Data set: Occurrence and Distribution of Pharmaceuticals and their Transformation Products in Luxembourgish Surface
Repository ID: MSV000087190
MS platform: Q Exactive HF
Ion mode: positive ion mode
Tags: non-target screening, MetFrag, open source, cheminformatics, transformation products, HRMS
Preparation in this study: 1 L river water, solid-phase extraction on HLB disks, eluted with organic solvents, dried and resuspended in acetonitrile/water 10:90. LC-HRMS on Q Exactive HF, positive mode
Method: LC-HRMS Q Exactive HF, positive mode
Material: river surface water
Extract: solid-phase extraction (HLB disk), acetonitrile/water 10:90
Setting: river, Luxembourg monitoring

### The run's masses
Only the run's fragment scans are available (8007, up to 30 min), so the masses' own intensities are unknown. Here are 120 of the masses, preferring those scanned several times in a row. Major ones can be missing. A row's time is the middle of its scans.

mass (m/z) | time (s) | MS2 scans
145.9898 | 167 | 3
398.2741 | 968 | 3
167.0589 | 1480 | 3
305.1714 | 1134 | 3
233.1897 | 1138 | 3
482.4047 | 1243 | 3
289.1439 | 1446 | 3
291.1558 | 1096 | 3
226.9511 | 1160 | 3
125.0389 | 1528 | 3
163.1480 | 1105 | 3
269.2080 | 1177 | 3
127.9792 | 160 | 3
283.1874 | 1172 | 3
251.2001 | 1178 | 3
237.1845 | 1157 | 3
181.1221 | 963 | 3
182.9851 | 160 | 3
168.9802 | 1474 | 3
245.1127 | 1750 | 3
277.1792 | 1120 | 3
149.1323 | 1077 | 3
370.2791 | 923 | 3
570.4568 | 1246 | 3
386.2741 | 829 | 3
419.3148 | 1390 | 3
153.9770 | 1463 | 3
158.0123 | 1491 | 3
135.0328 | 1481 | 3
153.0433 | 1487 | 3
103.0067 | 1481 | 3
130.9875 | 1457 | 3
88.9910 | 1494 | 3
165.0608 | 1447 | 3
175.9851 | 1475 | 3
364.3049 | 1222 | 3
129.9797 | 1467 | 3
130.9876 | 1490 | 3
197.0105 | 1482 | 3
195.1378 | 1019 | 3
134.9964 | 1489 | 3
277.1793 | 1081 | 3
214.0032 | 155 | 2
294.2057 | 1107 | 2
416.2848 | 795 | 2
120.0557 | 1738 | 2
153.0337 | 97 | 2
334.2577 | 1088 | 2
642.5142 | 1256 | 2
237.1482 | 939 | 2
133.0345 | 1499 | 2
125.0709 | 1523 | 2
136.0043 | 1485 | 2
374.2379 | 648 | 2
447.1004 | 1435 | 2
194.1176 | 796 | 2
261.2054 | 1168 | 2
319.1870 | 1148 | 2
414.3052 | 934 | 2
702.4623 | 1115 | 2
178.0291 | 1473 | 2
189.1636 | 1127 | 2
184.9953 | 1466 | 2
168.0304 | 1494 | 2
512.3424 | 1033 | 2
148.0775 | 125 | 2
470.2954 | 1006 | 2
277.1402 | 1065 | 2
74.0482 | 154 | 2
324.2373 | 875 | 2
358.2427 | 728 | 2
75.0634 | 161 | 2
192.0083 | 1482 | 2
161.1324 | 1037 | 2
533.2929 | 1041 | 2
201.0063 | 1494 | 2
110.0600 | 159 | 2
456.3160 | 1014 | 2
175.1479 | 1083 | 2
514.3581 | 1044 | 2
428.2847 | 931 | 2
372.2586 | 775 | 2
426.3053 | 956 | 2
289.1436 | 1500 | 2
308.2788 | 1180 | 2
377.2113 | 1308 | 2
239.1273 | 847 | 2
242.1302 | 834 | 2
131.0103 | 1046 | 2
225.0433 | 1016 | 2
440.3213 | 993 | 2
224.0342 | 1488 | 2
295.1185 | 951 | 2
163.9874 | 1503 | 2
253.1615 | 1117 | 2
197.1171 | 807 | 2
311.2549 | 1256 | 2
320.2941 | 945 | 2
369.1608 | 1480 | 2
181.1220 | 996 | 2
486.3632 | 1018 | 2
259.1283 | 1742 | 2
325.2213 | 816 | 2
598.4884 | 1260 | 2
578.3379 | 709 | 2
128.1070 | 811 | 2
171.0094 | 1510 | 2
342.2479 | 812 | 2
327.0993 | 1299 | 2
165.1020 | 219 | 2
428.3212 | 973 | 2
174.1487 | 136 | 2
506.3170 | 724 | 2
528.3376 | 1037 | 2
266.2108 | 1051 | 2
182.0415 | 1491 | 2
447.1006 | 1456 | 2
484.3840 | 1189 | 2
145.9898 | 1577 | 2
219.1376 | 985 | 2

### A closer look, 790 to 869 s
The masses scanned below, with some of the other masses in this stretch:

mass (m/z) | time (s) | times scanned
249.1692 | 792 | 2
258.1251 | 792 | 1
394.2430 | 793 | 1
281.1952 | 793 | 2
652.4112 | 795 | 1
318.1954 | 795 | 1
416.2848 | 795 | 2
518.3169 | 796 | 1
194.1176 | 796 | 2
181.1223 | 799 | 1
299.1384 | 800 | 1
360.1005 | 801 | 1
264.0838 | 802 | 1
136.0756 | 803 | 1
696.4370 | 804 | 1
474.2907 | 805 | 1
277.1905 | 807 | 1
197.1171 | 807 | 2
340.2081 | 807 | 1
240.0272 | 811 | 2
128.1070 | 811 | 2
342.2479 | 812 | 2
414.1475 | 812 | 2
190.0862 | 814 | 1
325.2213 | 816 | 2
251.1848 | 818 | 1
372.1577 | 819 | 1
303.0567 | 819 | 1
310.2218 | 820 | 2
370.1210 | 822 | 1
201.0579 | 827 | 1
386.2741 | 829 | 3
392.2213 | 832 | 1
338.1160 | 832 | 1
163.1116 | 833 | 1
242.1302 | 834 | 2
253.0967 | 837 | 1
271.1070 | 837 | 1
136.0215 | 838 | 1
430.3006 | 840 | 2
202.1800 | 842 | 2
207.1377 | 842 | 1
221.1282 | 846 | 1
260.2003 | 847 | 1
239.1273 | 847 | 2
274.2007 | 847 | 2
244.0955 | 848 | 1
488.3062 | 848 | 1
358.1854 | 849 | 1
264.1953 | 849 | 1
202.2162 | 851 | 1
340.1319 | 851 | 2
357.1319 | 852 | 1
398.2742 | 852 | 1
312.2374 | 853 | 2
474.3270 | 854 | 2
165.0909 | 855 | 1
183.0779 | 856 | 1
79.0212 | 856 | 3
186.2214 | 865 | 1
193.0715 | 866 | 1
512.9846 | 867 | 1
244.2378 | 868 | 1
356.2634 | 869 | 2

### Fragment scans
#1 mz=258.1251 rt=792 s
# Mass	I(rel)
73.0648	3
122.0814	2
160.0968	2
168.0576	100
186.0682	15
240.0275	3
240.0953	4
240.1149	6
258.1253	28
C13H21ClNO2+; most likely C13H20ClNO2 as [M+H]+. No structure assigned. Class: Benzene and substituted derivatives.
Structure candidates for C13H20ClNO2 [M+H]+, most likely first: CC(NC(C)(C)CO)C(O)c1ccc(Cl)cc1 (0.15) | CC(NC(C)(C)CO)C(O)c1cccc(Cl)c1 (0.13) | other (0.72)
Peaks: 168.0576 = C9H11ClN+ (C4H10O2 lost) | 186.0682 = C9H13ClNO+ (C4H8O lost) | 240.1149 = C13H19ClNO+ (H2O lost) | 258.1253 = C13H21ClNO2+ precursor

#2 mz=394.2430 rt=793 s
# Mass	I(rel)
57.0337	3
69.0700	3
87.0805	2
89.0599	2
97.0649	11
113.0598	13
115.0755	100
C18H36NO8+; most likely C18H32O8 as [M+NH4]+. No structure assigned.
Structure candidates for C18H32O8 [M+NH4]+, most likely first: CC1OC(OC2CCC(OC3C(O)CC(O)OC3C)OC2C)CCC1O (0.11) | other (0.89)
Peaks: 97.0649 = C6H9O+ | 113.0598 = C6H9O2+ | 115.0755 = C6H11O2+

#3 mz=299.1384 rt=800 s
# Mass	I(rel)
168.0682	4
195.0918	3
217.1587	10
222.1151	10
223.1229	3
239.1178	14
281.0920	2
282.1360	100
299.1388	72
Tentative composition C17H19N2O3+.
Structure candidates for C17H18N2O3 [M+H]+, most likely first: CCOc1ccc(-c2cc3ccc(C)cn3c2)cc1[NH+]([O-])O (0.11) | C=C(C)C=Cc1cccc2c(CC(=NO)C(=O)OC)c[nH]c12 (0.07) | CC1(C)C=C(c2c3cccc4c3n([n+]2[O-])CCC4)OC(=O)C1 (0.04) | other (0.78)
Peaks: 239.1178 = C15H15N2O+ (C2H4O2 lost) | 282.1360 = C17H18N2O2+• | 299.1388 = C17H19N2O3+ precursor

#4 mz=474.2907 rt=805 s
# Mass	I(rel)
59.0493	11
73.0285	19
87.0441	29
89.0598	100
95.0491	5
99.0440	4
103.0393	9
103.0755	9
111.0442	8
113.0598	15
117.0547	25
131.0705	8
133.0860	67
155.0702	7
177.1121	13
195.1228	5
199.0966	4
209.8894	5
C20H44NO11+; most likely C20H40O11 as [M+NH4]+. No structure assigned.
Structure candidates for C20H40O11 [M+NH4]+, most likely first: O=C(O)CCCOCCOCCOCCOCCOCCOCCOCCOCCO (in silico) (0.07) | COC(=O)CCOCCOCCOCCOCCOCCOCCOCCOCCO (0.06) | other (0.87)
Peaks: 59.0493 = C3H7O+ | 73.0285 = C3H5O2+ | 87.0441 = C4H7O2+ | 89.0598 = C4H9O2+ | 95.0491 = C6H7O+ | 99.0440 = C5H7O2+ | 103.0393 = C4H7O3+ | 103.0755 = C5H11O2+ | 111.0442 = C6H7O2+ | 113.0598 = C6H9O2+ | 117.0547 = C5H9O3+ | 131.0705 = C6H11O3+ | 133.0860 = C6H13O3+ | 155.0702 = C8H11O3+ | 177.1121 = C8H17O4+ | 195.1228 = C8H19O5+ | 199.0966 = C10H15O4+

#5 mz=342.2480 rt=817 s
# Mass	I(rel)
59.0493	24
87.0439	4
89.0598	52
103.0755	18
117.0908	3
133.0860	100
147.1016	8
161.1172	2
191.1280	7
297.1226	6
C15H36NO7+; most likely C15H32O7 as [M+NH4]+. No structure assigned.
Structure candidates for C15H32O7 [M+NH4]+, most likely first: CC(CO)OCC(C)OCC(C)OCCOCCOCCO (in silico) (0.06) | CC(O)COC(C)COC(C)COCCOCCOCCO (in silico) (0.06) | CCOCCOCCOCCOCCOCCOCCOC (0.06) | other (0.82)
Peaks: 59.0493 = C3H7O+ | 89.0598 = C4H9O2+ | 103.0755 = C5H11O2+ | 133.0860 = C6H13O3+ | 147.1016 = C7H15O3+

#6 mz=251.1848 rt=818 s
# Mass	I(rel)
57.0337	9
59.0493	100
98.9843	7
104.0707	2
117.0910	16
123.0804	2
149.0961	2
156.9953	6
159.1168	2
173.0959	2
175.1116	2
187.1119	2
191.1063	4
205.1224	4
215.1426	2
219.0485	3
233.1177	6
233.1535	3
C12H27O5+; most likely C12H26O5 as [M+H]+. No structure assigned.
Structure candidates for C12H26O5 [M+H]+, most likely first: Tetrapropylene glycol, CC(O)COC(C)COC(C)COC(C)CO (0.54) | CC(O)COCC(C)OC(C)COCC(C)O (0.07) | 1-[2-[2-(2-hydroxypropoxy)propoxy]propoxy]propan-2-ol, CC(O)COCC(C)OCC(C)OCC(C)O (0.06) | 3-[3-[3-(3-hydroxypropoxy)propoxy]propoxy]propan-1-ol, OCCCOCCCOCCCOCCCO (0.04) | other (0.29)
Peaks: 57.0337 = C3H5O+ | 59.0493 = C3H7O+ | 117.0910 = C6H13O2+

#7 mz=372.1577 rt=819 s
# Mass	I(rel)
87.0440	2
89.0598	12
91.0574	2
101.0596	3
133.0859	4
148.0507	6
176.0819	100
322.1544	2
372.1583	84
Best structure, with high confidence: Trazodone, O=c1n(CCCN2CCN(c3cccc(Cl)c3)CC2)nc2ccccn12 (C19H22ClN5O, [M+H]+).
Structure candidates for C19H22ClN5O [M+H]+, most likely first: Trazodone, O=c1n(CCCN2CCN(c3cccc(Cl)c3)CC2)nc2ccccn12 (0.92) | other (0.08)
Peaks: 148.0507 = C7H6N3O+ from *Cn1nc2ccccn2c1=O | 176.0819 = C9H10N3O+ from *CCCn1nc2ccccn2c1=O | 372.1583 = C19H23ClN5O+ precursor

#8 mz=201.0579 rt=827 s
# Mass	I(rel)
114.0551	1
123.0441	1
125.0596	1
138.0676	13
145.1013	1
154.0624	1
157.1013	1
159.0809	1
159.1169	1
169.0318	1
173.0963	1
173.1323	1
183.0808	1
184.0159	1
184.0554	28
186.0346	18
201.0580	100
C9H13O3S+; most likely C9H12O3S as [M+H]+. No structure assigned.
Peaks: 138.0676 = C8H10O2+• | 169.0318 = C8H9O2S+ (CH4O lost) | 184.0554 = C9H12O2S+• | 186.0346 = C8H10O3S+• | 201.0580 = C9H13O3S+ precursor

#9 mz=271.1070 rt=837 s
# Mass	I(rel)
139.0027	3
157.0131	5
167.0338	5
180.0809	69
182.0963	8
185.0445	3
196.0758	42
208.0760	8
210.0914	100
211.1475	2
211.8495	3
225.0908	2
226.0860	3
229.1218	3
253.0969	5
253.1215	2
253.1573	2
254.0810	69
C15H14N2O3, [M+H]+: 10,11-Dihydro-10,11-dihydroxycarbamazepine or an isomer (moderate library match). c12ccccc1N(C(N)=O)c1ccccc1C(O)C2O.
Peaks: 180.0809 = C13H10N+ (C2H5NO3 lost) | 182.0963 = C13H12N+ (C2H3NO3 lost) | 208.0760 = C14H10NO+ (CH5NO2 lost) | 210.0914 = C14H12NO+ (CH3NO2 lost) | 253.0969 = C15H13N2O2+ (H2O lost) | 254.0810 = C15H12NO3+ (NH3 lost)

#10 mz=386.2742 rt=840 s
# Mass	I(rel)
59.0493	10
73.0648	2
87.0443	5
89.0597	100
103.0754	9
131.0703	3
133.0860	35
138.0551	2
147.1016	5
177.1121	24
C17H40NO8+; most likely C17H36O8 as [M+NH4]+. No structure assigned. Class: Organooxygen compounds.
Structure candidates for C17H36O8 [M+NH4]+, most likely first: CC(O)COC(C)COC(C)COCCOCCOCCOCCO (in silico) (0.07) | CC(CO)OCC(C)OCC(C)OCCOCCOCCOCCO (in silico) (0.06) | other (0.87)
Peaks: 59.0493 = C3H7O+ | 87.0443 = C4H7O2+ | 89.0597 = C4H9O2+ | 103.0754 = C5H11O2+ | 133.0860 = C6H13O3+ | 147.1016 = C7H15O3+ | 177.1121 = C8H17O4+

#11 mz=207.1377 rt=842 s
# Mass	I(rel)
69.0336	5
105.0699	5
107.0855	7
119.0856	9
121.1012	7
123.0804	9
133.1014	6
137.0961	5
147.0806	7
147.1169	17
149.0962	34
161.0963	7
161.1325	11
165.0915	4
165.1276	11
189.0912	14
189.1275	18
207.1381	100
The ion is C13H19O2+. May be an in-source fragment.
Peaks: 69.0336 = C4H5O+ | 105.0699 = C8H9+ | 107.0855 = C8H11+ | 119.0856 = C9H11+ (C4H8O2 lost) | 121.1012 = C9H13+ (C4H6O2 lost) | 123.0804 = C8H11O+ (C5H8O lost) | 133.1014 = C10H13+ (C3H6O2 lost) | 137.0961 = C9H13O+ (C4H6O lost) | 147.0806 = C10H11O+ (C3H8O lost) | 147.1169 = C11H15+ (C2H4O2 lost) | 149.0962 = C10H13O+ (C3H6O lost) | 161.0963 = C11H13O+ (C2H6O lost) | 161.1325 = C12H17+ (CH2O2 lost) | 165.0915 = C10H13O2+ (C3H6 lost) | 165.1276 = C11H17O+ (C2H2O lost) | 189.1275 = C13H17O+ (H2O lost) | 207.1381 = C13H19O2+ precursor

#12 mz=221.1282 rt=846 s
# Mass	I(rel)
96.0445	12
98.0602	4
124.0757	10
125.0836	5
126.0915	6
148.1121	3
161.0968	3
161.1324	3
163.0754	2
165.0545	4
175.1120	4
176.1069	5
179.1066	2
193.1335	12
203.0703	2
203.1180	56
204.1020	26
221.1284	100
C12H17N2O2+; most likely C12H16N2O2 as [M+H]+. No structure assigned.
Peaks: 96.0445 = C5H6NO+ | 98.0602 = C5H8NO+ | 124.0757 = C7H10NO+ (C5H7NO lost) | 126.0915 = C7H12NO+ (C5H5NO lost) | 148.1121 = C10H14N+ (C2H3NO2 lost) | 161.0968 = C11H13O+ (CH4N2O lost) | 163.0754 = C10H11O2+ (C2H6N2 lost) | 176.1069 = C11H14NO+ (CH3NO lost) | 179.1066 = C11H15O2+ (CH2N2 lost) | 193.1335 = C11H17N2O+ (CO lost) | 203.1180 = C12H15N2O+ (H2O lost) | 204.1020 = C12H14NO2+ (NH3 lost) | 221.1284 = C12H17N2O2+ precursor

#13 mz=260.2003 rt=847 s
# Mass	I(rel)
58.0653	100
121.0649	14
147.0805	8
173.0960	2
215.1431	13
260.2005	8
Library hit: Venlafaxine; C17H27NO2; [M+H-H2O]+; COc1ccc(C(CN(C)C)C2(O)CCCCC2)cc1.
Peaks: 58.0653 = C3H8N+ dimethyliminium | 121.0649 = C8H9O+ | 147.0805 = C10H11O+ | 173.0960 = C12H13O+ (C5H13N lost) | 215.1431 = C15H19O+ (C2H7N lost) | 260.2005 = C17H26NO+ precursor

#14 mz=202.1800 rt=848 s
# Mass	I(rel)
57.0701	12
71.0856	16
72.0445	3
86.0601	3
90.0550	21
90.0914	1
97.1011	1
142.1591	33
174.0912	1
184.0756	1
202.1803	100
C11H24NO2+; most likely C11H23NO2 as [M+H]+. No structure assigned.
Peaks: 57.0701 = C4H9+ | 71.0856 = C5H11+ | 72.0445 = C3H6NO+ | 86.0601 = C4H8NO+ | 90.0550 = C3H8NO2+ | 90.0914 = C4H12NO+ | 142.1591 = C9H20N+ (C2H4O2 lost) | 202.1803 = C11H24NO2+ precursor

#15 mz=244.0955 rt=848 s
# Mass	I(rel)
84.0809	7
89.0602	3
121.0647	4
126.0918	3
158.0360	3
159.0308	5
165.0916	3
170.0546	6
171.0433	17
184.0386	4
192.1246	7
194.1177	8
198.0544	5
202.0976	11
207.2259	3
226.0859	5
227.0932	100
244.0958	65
C9H15ClN5O+; most likely C9H14ClN5O as [M+H]+. No structure assigned.
Structure candidates for C9H14ClN5O [M+H]+, most likely first: N=c1nc(N2CCCCC2)c(Cl)c(N)n1O (in silico) (0.14) | other (0.86)
Peaks: 84.0809 = C5H10N+ | 171.0433 = C6H8ClN4+ (C3H7NO lost) | 184.0386 = C6H7ClN5+ (C3H8O lost) | 192.1246 = C9H14N5+ (HClO lost) | 198.0544 = C7H9ClN5+ (C2H6O lost) | 226.0859 = C9H13ClN5+ (H2O lost) | 227.0932 = C9H14ClN5+• | 244.0958 = C9H15ClN5O+ precursor

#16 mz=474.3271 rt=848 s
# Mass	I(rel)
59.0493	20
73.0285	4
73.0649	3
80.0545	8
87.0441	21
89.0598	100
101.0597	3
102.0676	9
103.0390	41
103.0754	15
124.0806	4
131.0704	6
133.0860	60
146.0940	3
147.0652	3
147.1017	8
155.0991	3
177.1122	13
C21H48NO10+; most likely C21H44O10 as [M+NH4]+. No structure assigned.
Structure candidates for C21H44O10 [M+NH4]+, most likely first: CCOCCOCCOCCOCCOCCOCCOCCOCCOCCOC (0.12) | other (0.88)
Peaks: 59.0493 = C3H7O+ | 73.0285 = C3H5O2+ | 87.0441 = C4H7O2+ | 89.0598 = C4H9O2+ | 103.0390 = C4H7O3+ | 103.0754 = C5H11O2+ | 131.0704 = C6H11O3+ | 133.0860 = C6H13O3+ | 147.1017 = C7H15O3+ | 177.1122 = C8H17O4+

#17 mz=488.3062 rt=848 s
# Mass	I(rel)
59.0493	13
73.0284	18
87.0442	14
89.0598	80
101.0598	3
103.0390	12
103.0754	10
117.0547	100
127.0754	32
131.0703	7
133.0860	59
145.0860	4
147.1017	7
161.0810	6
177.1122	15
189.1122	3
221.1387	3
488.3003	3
C21H46NO11+; most likely C21H42O11 as [M+NH4]+. No structure assigned.
Structure candidates for C21H42O11 [M+NH4]+, most likely first: CCOCCOCCOCCOCCOCCOCCOCCOCCOCC(=O)OC (0.40) | CCOC(=O)CCOCCOCCOCCOCCOCCOCCOCCOCCO (0.25) | other (0.35)
Peaks: 59.0493 = C3H7O+ | 73.0284 = C3H5O2+ | 87.0442 = C4H7O2+ | 89.0598 = C4H9O2+ | 103.0390 = C4H7O3+ | 103.0754 = C5H11O2+ | 117.0547 = C5H9O3+ | 127.0754 = C7H11O2+ | 131.0703 = C6H11O3+ | 133.0860 = C6H13O3+ | 145.0860 = C7H13O3+ | 147.1017 = C7H15O3+ | 161.0810 = C7H13O4+ | 177.1122 = C8H17O4+

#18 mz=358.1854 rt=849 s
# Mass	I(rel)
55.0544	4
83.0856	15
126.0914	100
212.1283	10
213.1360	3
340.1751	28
Formula only (level 4): ion C17H28NO7+; adduct uncertain.
Peaks: 55.0544 = C4H7+ | 83.0856 = C6H11+ | 126.0914 = C7H12NO+ | 212.1283 = C11H18NO3+ | 340.1751 = C17H26NO6+ (H2O lost)

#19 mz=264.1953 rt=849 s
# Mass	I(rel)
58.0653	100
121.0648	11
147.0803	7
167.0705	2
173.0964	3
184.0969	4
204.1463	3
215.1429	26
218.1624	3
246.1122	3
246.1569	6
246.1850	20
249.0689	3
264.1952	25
The ion is C16H26NO2+. Class: Phenol ethers.
Peaks: 58.0653 = C3H8N+ | 121.0648 = C8H9O+ | 147.0803 = C10H11O+ | 215.1429 = C15H19O+ | 246.1850 = C16H24NO+ (H2O lost) | 264.1952 = C16H26NO2+ precursor

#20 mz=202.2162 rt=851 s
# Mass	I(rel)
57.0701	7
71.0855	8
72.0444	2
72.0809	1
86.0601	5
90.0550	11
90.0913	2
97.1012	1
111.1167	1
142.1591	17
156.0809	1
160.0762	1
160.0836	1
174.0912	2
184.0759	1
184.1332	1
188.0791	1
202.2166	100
C12H28NO+; most likely C12H27NO as [M+H]+. No structure assigned.
Peaks: 57.0701 = C4H9+ | 71.0855 = C5H11+ | 72.0809 = C4H10N+ | 90.0913 = C4H12NO+ | 111.1167 = C8H15+ | 142.1591 = C9H20N+ (C3H8O lost) | 202.2166 = C12H28NO+ precursor

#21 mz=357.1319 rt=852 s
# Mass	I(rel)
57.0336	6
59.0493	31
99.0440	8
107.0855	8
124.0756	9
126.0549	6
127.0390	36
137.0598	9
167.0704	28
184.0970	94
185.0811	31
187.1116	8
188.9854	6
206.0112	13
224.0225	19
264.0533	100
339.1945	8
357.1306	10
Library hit: topiramate; C12H21NO8S; [M+NH4]+; C1(C)(C)OC2COC3(COS(N)(=O)=O)OC(C)(C)OC3C2O1. No standard was run, so an isomer is possible.
Peaks: 57.0336 = C3H5O+ | 59.0493 = C3H7O+ | 99.0440 = C5H7O2+ | 124.0756 = C7H10NO+ | 126.0549 = C6H8NO2+ | 127.0390 = C6H7O3+ | 137.0598 = C8H9O2+ | 167.0704 = C9H11O3+ | 184.0970 = C9H14NO3+ | 185.0811 = C9H13O4+ | 188.9854 = C6H5O5S+ | 224.0225 = C6H10NO6S+ | 264.0533 = C9H14NO6S+ | 357.1306 = C12H25N2O8S+ precursor

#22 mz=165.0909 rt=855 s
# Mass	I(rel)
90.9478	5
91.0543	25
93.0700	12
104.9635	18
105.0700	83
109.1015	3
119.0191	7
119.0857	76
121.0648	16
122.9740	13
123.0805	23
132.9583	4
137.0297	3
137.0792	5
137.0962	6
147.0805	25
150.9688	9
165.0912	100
The ion is C10H13O2+.
Peaks: 91.0543 = C7H7+ (C3H6O2 lost) | 93.0700 = C7H9+ (C3H4O2 lost) | 105.0700 = C8H9+ (C2H4O2 lost) | 119.0857 = C9H11+ (CH2O2 lost) | 121.0648 = C8H9O+ (C2H4O lost) | 123.0805 = C8H11O+ (C2H2O lost) | 137.0962 = C9H13O+ (CO lost) | 147.0805 = C10H11O+ (H2O lost) | 165.0912 = C10H13O2+ precursor

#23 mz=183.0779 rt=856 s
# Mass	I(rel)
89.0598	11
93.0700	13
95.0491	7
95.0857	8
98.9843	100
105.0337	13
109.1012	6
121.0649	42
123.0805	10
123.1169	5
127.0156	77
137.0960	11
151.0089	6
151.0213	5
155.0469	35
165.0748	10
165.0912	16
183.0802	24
The ion is C11H12NaO+. This ion alone may not settle the call.
Peaks: 93.0700 = C7H9+ (C4H3NaO lost) | 95.0491 = C6H7O+ (C5H5Na lost) | 95.0857 = C7H11+ (C4HNaO lost) | 105.0337 = C7H5O+ (C4H7Na lost) | 121.0649 = C8H9O+ (C3H3Na lost) | 123.0805 = C8H11O+ (C3HNa lost) | 127.0156 = C7H4NaO+ (C4H8 lost) | 155.0469 = C9H8NaO+ (C2H4 lost) | 183.0802 = C11H12NaO+ precursor

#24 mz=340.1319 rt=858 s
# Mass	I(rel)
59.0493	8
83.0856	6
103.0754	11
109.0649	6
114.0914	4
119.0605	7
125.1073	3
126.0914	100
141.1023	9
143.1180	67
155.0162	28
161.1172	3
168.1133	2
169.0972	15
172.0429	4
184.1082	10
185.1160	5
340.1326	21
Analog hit: Gliclazide | Cc1ccc(S(=O)(=O)NC(=O)NN2CC3CCCC3C2)cc1 | [M+H]+ | delta +15.9949 | +O. Ion C15H22N3O4S+, neutral C15H21N3O4S. The formula is firmer than the structure.
Peaks: 83.0856 = C6H11+ | 109.0649 = C7H9O+ | 119.0605 = C7H7N2+ | 125.1073 = C7H13N2+ | 126.0914 = C7H12NO+ | 141.1023 = C7H13N2O+ | 143.1180 = C7H15N2O+ | 155.0162 = C7H7O2S+ | 168.1133 = C8H14N3O+ | 169.0972 = C8H13N2O2+ | 172.0429 = C7H10NO2S+ | 184.1082 = C8H14N3O2+ | 340.1326 = C15H22N3O4S+ precursor

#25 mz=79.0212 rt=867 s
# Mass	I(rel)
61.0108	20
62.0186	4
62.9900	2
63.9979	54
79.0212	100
Best structure, with high confidence: Dimethyl sulfoxide, C[S+](C)[O-] (C2H6OS, [M+H]+).
Structure candidates for C2H6OS [M+H]+, most likely first: Dimethyl sulfoxide, C[S+](C)[O-] (0.90) | other (0.10)
Peaks: 61.0108 = C2H5S+ (H2O lost) | 79.0212 = C2H7OS+ precursor

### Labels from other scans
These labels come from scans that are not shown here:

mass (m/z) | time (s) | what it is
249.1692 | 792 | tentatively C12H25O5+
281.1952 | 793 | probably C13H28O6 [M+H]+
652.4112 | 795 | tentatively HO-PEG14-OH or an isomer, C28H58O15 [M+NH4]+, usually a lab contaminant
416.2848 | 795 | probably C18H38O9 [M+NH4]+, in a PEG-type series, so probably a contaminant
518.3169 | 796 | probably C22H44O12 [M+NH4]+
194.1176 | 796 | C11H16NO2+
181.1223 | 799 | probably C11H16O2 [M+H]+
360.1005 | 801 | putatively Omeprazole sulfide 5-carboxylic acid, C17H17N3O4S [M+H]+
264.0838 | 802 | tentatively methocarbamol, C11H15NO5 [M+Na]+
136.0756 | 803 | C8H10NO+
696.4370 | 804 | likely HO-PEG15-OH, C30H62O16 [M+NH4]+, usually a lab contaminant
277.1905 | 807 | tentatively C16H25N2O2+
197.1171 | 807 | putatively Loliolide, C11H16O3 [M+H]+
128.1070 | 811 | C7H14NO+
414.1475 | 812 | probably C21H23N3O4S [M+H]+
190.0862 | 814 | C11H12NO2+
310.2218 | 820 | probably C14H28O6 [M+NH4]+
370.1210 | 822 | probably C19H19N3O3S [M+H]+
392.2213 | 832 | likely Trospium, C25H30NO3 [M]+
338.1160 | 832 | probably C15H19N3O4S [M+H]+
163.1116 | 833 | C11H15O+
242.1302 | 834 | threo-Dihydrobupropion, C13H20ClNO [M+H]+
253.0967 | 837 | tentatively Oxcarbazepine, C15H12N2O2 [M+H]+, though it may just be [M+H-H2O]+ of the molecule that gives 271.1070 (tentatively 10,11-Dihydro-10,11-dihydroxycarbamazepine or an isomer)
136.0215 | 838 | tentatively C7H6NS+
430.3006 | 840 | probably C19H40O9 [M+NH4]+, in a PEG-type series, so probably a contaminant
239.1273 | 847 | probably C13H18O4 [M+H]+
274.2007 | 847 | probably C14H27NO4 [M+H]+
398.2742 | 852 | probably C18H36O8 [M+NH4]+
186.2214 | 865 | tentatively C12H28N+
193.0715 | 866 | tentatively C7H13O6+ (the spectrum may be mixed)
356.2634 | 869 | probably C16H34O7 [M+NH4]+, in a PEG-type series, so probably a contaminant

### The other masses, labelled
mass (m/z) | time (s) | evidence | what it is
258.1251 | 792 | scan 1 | probably C13H20ClNO2 [M+H]+
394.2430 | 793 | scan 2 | probably C18H32O8 [M+NH4]+
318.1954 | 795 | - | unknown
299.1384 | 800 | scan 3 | tentatively C17H19N2O3+
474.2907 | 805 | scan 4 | probably C20H40O11 [M+NH4]+
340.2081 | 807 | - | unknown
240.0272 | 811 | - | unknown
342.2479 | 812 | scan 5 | probably C15H32O7 [M+NH4]+, in a PEG-type series, so probably a contaminant
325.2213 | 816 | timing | probably [M+H]+ of the molecule that gives 342.2479 (C15H32O7), in a PEG-type series, so probably a contaminant
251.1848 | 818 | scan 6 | probably C12H26O5 [M+H]+
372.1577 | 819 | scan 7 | Trazodone, C19H22ClN5O [M+H]+
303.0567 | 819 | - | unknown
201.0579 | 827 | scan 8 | probably C9H12O3S [M+H]+
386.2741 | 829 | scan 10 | probably C17H36O8 [M+NH4]+, in a PEG-type series, so probably a contaminant
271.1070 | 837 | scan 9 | tentatively 10,11-Dihydro-10,11-dihydroxycarbamazepine or an isomer, C15H14N2O3 [M+H]+
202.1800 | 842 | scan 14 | probably C11H23NO2 [M+H]+
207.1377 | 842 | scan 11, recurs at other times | C13H19O2+ (perhaps background, or a peak's tail)
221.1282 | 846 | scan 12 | probably C12H16N2O2 [M+H]+
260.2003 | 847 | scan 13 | putatively Venlafaxine, C17H27NO2 [M+H-H2O]+
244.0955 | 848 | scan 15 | probably C9H14ClN5O [M+H]+
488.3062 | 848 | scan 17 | probably C21H42O11 [M+NH4]+
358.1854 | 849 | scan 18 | C17H28NO7+
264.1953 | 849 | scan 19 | C16H26NO2+
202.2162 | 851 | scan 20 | probably C12H27NO [M+H]+
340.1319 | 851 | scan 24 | probably C15H21N3O4S [M+H]+
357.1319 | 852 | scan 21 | putatively topiramate or an isomer, C12H21NO8S [M+NH4]+
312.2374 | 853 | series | likely a PEG-type polymer or detergent, in a series with steps of C2H4O
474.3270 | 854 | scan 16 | probably C21H44O10 [M+NH4]+, in a PEG-type series, so probably a contaminant
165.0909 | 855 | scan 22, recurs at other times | C10H13O2+ (perhaps background, or a peak's tail)
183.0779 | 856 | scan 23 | probably C11H12NaO+
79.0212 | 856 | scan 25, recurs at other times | Dimethyl sulfoxide, C2H6OS [M+H]+, usually a lab contaminant (perhaps background, or a peak's tail)
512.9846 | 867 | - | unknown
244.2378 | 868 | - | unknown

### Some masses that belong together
- At 812 s, 2 masses probably come from one molecule, C15H32O7, in a PEG-type series, so probably a contaminant: 342.2479 [M+NH4]+ and 325.2213 [M+H]+.